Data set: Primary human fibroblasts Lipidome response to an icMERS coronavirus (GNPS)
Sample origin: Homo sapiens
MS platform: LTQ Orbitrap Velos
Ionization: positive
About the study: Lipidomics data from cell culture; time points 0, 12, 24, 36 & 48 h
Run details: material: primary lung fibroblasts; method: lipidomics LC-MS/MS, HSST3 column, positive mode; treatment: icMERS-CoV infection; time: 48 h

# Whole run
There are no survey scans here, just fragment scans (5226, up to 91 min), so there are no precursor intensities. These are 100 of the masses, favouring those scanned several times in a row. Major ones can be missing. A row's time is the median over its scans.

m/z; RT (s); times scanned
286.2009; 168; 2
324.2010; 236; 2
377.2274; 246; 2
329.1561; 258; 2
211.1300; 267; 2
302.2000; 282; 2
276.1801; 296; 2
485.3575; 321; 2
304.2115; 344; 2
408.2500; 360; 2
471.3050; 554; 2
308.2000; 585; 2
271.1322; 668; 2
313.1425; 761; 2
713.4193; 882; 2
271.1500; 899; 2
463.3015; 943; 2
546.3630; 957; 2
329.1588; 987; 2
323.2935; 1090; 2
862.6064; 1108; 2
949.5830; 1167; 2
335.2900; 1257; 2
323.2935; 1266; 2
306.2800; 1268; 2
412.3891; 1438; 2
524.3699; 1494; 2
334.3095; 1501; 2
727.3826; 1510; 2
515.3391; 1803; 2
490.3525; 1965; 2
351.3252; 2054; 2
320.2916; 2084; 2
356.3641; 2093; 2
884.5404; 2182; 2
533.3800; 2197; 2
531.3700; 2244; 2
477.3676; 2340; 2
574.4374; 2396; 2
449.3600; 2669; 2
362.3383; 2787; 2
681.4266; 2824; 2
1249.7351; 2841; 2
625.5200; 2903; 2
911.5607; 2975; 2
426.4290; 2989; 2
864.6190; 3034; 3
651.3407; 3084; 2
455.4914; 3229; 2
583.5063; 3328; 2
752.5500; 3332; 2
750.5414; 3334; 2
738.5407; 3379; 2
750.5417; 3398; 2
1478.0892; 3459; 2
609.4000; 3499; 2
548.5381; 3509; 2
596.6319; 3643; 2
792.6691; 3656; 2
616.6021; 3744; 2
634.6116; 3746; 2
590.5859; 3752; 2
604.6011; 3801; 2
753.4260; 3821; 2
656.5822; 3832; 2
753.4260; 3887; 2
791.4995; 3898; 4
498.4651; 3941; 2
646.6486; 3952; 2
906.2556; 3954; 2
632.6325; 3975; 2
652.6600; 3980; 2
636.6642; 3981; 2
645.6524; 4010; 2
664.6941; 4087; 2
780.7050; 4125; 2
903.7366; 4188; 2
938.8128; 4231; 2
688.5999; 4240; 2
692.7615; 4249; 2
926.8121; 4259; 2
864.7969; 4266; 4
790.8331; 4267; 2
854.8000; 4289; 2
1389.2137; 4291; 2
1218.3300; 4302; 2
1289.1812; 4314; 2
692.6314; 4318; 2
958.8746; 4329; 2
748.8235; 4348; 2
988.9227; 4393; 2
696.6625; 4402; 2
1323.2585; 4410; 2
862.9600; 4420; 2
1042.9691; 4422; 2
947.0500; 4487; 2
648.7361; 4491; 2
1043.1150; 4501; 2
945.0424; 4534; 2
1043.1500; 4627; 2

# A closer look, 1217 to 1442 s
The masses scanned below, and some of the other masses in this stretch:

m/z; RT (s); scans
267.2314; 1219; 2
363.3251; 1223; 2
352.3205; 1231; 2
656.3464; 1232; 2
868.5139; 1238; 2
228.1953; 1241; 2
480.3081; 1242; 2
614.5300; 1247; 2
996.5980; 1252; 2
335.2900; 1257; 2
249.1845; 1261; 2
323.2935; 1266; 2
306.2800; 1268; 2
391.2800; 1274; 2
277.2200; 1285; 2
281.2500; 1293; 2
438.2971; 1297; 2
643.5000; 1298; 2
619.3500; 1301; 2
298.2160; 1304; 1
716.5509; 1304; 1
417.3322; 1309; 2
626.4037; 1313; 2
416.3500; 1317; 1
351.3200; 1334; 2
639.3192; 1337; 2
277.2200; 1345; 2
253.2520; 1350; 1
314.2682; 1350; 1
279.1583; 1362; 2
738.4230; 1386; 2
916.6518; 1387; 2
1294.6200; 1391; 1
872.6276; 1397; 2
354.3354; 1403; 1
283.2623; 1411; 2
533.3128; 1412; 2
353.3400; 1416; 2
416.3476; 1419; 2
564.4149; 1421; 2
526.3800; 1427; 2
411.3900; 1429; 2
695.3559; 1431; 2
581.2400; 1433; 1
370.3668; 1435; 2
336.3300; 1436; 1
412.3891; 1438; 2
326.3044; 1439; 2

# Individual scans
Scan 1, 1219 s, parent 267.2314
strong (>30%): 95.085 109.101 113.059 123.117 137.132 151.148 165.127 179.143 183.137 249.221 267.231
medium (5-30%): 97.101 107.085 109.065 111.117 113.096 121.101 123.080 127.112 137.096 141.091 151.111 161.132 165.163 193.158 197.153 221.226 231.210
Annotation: C17H31O2+; most likely C17H30O2 as [M+H]+. No structure assigned.
Ranked candidates for C17H30O2 [M+H]+: 4-dodecyl-2-methyl-2H-furan-5-one, CCCCCCCCCCCCC1=CC(C)OC1=O (15%); Capensifuranone, CCCC(C)CC(C)CC(C)C1OC(=O)C(C)=C1C (7%); 2-heptyl-4-hexyl-2H-furan-5-one, CCCCCCCC1C=C(CCCCCC)C(=O)O1 (6%); none of these (72%)
Peak formulas, by exact mass: 95.085 = C7H11+ (C10H20O2 lost); 97.101 = C7H13+ (C10H18O2 lost); 107.085 = C8H11+ (C9H20O2 lost); 109.065 = C7H9O+ (C10H22O lost); 109.101 = C8H13+ (C9H18O2 lost); 111.117 = C8H15+ (C9H16O2 lost); 113.059 = C6H9O2+ (C11H22 lost); 113.096 = C7H13O+ (C10H18O lost); 121.101 = C9H13+ (C8H18O2 lost); 123.080 = C8H11O+ (C9H20O lost); 123.117 = C9H15+ (C8H16O2 lost); 127.112 = C8H15O+ (C9H16O lost); 137.096 = C9H13O+ (C8H18O lost); 137.132 = C10H17+ (C7H14O2 lost); 141.091 = C8H13O2+ (C9H18 lost); 151.111 = C10H15O+ (C7H16O lost); 151.148 = C11H19+ (C6H12O2 lost); 165.127 = C11H17O+ (C6H14O lost); 165.163 = C12H21+ (C5H10O2 lost); 179.143 = C12H19O+ (C5H12O lost); 183.137 = C11H19O2+ (C6H12 lost); 193.158 = C13H21O+ (C4H10O lost); 197.153 = C12H21O2+ (C5H10 lost); 221.226 = C16H29+ (CH2O2 lost); 231.210 = C17H27+ (2 H2O lost); 249.221 = C17H29O+ (H2O lost); 267.231 = precursor

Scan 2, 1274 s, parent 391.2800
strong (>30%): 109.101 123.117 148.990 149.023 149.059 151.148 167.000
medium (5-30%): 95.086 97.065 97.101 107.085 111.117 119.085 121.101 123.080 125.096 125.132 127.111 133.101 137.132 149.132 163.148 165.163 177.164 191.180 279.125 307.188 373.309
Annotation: C24H39O4+; most likely C24H38O4 as [M+H]+. No structure assigned.
Peak formulas, by exact mass: 95.086 = C7H11+; 97.065 = C6H9O+; 97.101 = C7H13+; 107.085 = C8H11+; 109.101 = C8H13+; 111.117 = C8H15+; 119.085 = C9H11+; 121.101 = C9H13+; 123.080 = C8H11O+; 123.117 = C9H15+; 125.096 = C8H13O+; 125.132 = C9H17+; 127.111 = C8H15O+; 133.101 = C10H13+; 137.132 = C10H17+; 149.023 = C8H5O3+; 149.059 = C9H9O2+; 149.132 = C11H17+; 151.148 = C11H19+; 163.148 = C12H19+; 165.163 = C12H21+; 177.164 = C13H21+; 191.180 = C14H23+; 307.188 = C18H27O4+ (C6H12 lost)

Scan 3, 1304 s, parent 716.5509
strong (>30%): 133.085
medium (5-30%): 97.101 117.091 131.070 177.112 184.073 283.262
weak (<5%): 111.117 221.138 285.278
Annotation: Tentatively CCCCCCCCCCCCCCOCCOCCOCCOCCOCCOCCOCCOCCOCCOCCOCCO or a related isomer (C36H74O12, [M+NH4]+). Class: Organooxygen compounds.
Ranked candidates for C36H74O12 [M+NH4]+: CCCCCCCCCCCCCCOCCOCCOCCOCCOCCOCCOCCOCCOCCOCCOCCO (45%); none of these (55%)
Peak formulas, by exact mass: 97.101 = C7H13+; 117.091 = C6H13O2+; 131.070 = C6H11O3+; 133.085 = C6H13O3+; 177.112 = C8H17O4+; 283.262 = C18H35O2+

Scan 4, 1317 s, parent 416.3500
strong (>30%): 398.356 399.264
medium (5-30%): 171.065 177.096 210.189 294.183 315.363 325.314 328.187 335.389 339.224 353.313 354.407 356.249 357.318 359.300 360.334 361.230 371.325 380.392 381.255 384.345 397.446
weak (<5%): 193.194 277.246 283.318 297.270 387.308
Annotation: Best ion formula, uncertain: C27H46NO2+. Much of the strong signal is not assigned to this ion.

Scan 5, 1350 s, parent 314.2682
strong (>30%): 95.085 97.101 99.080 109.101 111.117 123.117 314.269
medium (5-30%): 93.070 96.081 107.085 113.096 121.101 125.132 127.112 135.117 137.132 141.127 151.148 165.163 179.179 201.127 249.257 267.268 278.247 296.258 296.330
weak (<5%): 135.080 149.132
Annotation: C18H36NO3+; most likely C18H35NO3 as [M+H]+. No structure assigned.
Peak formulas, by exact mass: 93.070 = C7H9+; 95.085 = C7H11+; 96.081 = C6H10N+; 97.101 = C7H13+; 99.080 = C6H11O+; 107.085 = C8H11+; 109.101 = C8H13+; 111.117 = C8H15+; 113.096 = C7H13O+; 121.101 = C9H13+; 123.117 = C9H15+ (C9H21NO3 lost); 125.132 = C9H17+ (C9H19NO3 lost); 127.112 = C8H15O+ (C10H21NO2 lost); 135.080 = C9H11O+; 135.117 = C10H15+; 137.132 = C10H17+ (C8H19NO3 lost); 141.127 = C9H17O+ (C9H19NO2 lost); 149.132 = C11H17+; 151.148 = C11H19+ (C7H17NO3 lost); 165.163 = C12H21+ (C6H15NO3 lost); 179.179 = C13H23+ (C5H13NO3 lost); 278.247 = C18H32NO+ (2 H2O lost); 296.258 = C18H34NO2+ (H2O lost); 314.269 = precursor

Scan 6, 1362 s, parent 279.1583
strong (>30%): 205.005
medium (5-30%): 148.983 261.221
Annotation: The ion is C16H23O4+. This scan alone may not settle the call. Much of the strong signal is not assigned to this ion.

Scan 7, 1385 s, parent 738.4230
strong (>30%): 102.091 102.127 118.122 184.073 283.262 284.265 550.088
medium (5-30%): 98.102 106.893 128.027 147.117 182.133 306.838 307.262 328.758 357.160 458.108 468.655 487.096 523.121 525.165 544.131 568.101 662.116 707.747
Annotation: Low-mass fragments fit 147.117 C11H15+, 118.122 C6H16NO+, 102.127 C6H16N+.

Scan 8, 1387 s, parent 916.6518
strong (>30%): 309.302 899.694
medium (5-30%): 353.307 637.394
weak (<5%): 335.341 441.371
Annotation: Best ion formula, uncertain: C46H94NO16+. This scan alone may not settle the call. Much of the strong signal is not assigned to this ion.

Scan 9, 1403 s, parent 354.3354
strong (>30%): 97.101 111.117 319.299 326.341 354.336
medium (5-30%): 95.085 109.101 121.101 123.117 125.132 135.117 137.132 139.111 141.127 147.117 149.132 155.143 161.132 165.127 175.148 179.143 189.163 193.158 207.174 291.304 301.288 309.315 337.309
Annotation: C22H44NO2+; most likely C22H43NO2 as [M+H]+. No structure assigned.
Peak formulas, by exact mass: 95.085 = C7H11+; 97.101 = C7H13+; 109.101 = C8H13+; 111.117 = C8H15+; 121.101 = C9H13+; 123.117 = C9H15+; 125.132 = C9H17+; 135.117 = C10H15+; 137.132 = C10H17+; 139.111 = C9H15O+; 141.127 = C9H17O+; 147.117 = C11H15+; 149.132 = C11H17+; 155.143 = C10H19O+ (C12H25NO lost); 161.132 = C12H17+; 165.127 = C11H17O+; 175.148 = C13H19+; 179.143 = C12H19O+; 189.163 = C14H21+; 193.158 = C13H21O+; 291.304 = C21H39+ (CH5NO2 lost); 301.288 = C22H37+ (2 H2O + NH3 lost); 309.315 = C21H41O+ (CH3NO lost); 319.299 = C22H39O+ (H2O + NH3 lost); 326.341 = C21H44NO+ (CO lost); 337.309 = C22H41O2+ (NH3 lost); 354.336 = precursor

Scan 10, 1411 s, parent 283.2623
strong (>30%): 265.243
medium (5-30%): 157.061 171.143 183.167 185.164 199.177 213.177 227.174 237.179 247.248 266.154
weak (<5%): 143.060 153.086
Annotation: Best ion formula, uncertain: C18H35O2+. Much of the strong signal is not assigned to this ion.

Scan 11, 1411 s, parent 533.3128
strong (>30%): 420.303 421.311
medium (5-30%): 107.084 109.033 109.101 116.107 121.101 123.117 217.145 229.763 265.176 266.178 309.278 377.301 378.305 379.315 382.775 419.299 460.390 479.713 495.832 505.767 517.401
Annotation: Low-mass fragments fit 123.117 C9H15+, 121.101 C9H13+, 109.101 C8H13+, 107.084 C8H11+.

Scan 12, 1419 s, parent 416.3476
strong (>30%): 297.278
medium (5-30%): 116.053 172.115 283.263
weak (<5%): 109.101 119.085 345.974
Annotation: Ranked ion formulas (unconfirmed): C22H46N3O4+ 0.10.

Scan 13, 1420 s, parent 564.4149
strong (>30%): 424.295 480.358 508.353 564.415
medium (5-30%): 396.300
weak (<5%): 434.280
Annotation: Best ion formula, uncertain: C35H54N3O3+.
Peak formulas, by exact mass: 396.300 = C25H38N3O+ (C10H16O2 lost); 424.295 = C26H38N3O2+ (C9H16O lost); 480.358 = C30H46N3O2+ (C5H8O lost); 508.353 = C31H46N3O3+ (C4H8 lost); 564.415 = precursor

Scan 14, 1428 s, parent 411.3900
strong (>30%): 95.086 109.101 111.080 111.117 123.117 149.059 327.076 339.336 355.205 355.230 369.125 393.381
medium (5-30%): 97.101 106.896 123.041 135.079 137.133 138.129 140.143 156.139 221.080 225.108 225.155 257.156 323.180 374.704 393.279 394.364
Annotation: Neutral losses: NH3 to 394.364, H2O to 393.381. Low-mass fragments fit 140.143 C9H18N+, 137.133 C10H17+, 123.117 C9H15+, 111.117 C8H15+, 109.101 C8H13+, 97.101 C7H13+, 95.086 C7H11+.

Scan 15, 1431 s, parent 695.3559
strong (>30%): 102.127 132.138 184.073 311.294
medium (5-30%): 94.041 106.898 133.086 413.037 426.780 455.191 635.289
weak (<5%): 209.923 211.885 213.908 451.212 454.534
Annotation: Low-mass fragments fit 133.086 C6H13O3+, 132.138 C7H18NO+, 102.127 C6H16N+.

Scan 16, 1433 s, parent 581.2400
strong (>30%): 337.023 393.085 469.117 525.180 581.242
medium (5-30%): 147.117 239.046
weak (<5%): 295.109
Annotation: Ranked ion formulas (unconfirmed): C23H42NaO15+ 0.17. Neutral losses: C4H8 to 525.180. Low-mass fragments fit 147.117 C11H15+.

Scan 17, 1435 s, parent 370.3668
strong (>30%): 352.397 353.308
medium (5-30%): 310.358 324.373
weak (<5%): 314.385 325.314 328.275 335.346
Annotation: Best ion formula, uncertain: C23H48NO2+. This scan alone may not settle the call. Much of the strong signal is not assigned to this ion.

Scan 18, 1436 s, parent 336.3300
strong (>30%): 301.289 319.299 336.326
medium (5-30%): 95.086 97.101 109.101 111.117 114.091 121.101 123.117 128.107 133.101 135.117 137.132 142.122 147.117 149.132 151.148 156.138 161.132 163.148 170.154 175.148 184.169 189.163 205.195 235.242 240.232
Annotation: Low-mass fragments fit 135.117 C10H15+, 133.101 C10H13+, 123.117 C9H15+, 121.101 C9H13+, 111.117 C8H15+, 109.101 C8H13+, 97.101 C7H13+, 95.086 C7H11+.

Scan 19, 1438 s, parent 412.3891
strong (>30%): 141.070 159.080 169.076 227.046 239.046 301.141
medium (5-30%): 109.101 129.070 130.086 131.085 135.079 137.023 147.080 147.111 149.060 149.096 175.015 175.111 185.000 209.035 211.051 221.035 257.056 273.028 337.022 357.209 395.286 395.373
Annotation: Low-mass fragments fit 141.070 C11H9+, 131.085 C10H11+, 129.070 C10H9+, 109.101 C8H13+.

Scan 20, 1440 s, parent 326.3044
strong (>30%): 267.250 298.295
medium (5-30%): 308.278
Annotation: The ion is C20H40NO2+. Much of the strong signal is not assigned to this ion.

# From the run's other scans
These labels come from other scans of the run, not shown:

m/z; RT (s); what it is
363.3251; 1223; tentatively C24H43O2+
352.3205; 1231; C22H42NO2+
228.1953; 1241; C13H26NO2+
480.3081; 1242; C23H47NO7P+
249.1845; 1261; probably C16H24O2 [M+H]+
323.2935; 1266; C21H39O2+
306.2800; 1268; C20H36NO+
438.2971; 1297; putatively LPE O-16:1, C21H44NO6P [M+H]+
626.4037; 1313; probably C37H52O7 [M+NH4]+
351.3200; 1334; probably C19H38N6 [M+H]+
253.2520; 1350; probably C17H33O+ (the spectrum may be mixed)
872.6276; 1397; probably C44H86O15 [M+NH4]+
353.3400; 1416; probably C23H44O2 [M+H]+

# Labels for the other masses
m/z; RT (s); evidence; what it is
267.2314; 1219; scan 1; probably C17H30O2 [M+H]+
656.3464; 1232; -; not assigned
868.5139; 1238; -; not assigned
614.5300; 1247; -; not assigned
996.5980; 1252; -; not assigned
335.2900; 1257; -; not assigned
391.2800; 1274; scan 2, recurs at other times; probably C24H38O4 [M+H]+ (perhaps background, or a peak's tail)
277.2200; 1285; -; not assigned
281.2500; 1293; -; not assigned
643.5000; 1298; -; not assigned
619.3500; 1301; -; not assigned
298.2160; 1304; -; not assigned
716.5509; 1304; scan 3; tentatively CCCCCCCCCCCCCCOCCOCCOCCOCCOCCOCCOCCOCCOCCOCCOCCO or an isomer, C36H74O12 [M+NH4]+, usually a lab contaminant
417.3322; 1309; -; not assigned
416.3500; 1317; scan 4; tentatively C27H46NO2+ (the spectrum may be mixed)
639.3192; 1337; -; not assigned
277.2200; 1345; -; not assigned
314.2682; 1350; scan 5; probably C18H35NO3 [M+H]+
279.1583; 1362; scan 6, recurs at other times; probably C16H23O4+ (the spectrum may be mixed) (perhaps background, or a peak's tail)
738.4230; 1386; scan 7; not assigned
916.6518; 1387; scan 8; tentatively C46H94NO16+ (the spectrum may be mixed)
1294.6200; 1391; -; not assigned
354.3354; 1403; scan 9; probably C22H43NO2 [M+H]+
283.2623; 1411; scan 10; tentatively C18H35O2+ (the spectrum may be mixed)
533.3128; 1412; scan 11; not assigned
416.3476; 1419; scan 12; not assigned
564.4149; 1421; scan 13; tentatively C35H54N3O3+
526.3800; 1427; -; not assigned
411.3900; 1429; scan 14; not assigned
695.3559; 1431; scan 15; not assigned
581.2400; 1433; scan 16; not assigned
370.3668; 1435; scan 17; tentatively C23H48NO2+ (the spectrum may be mixed)
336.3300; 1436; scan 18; not assigned
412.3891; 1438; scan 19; not assigned
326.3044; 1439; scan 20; probably C20H40NO2+ (the spectrum may be mixed)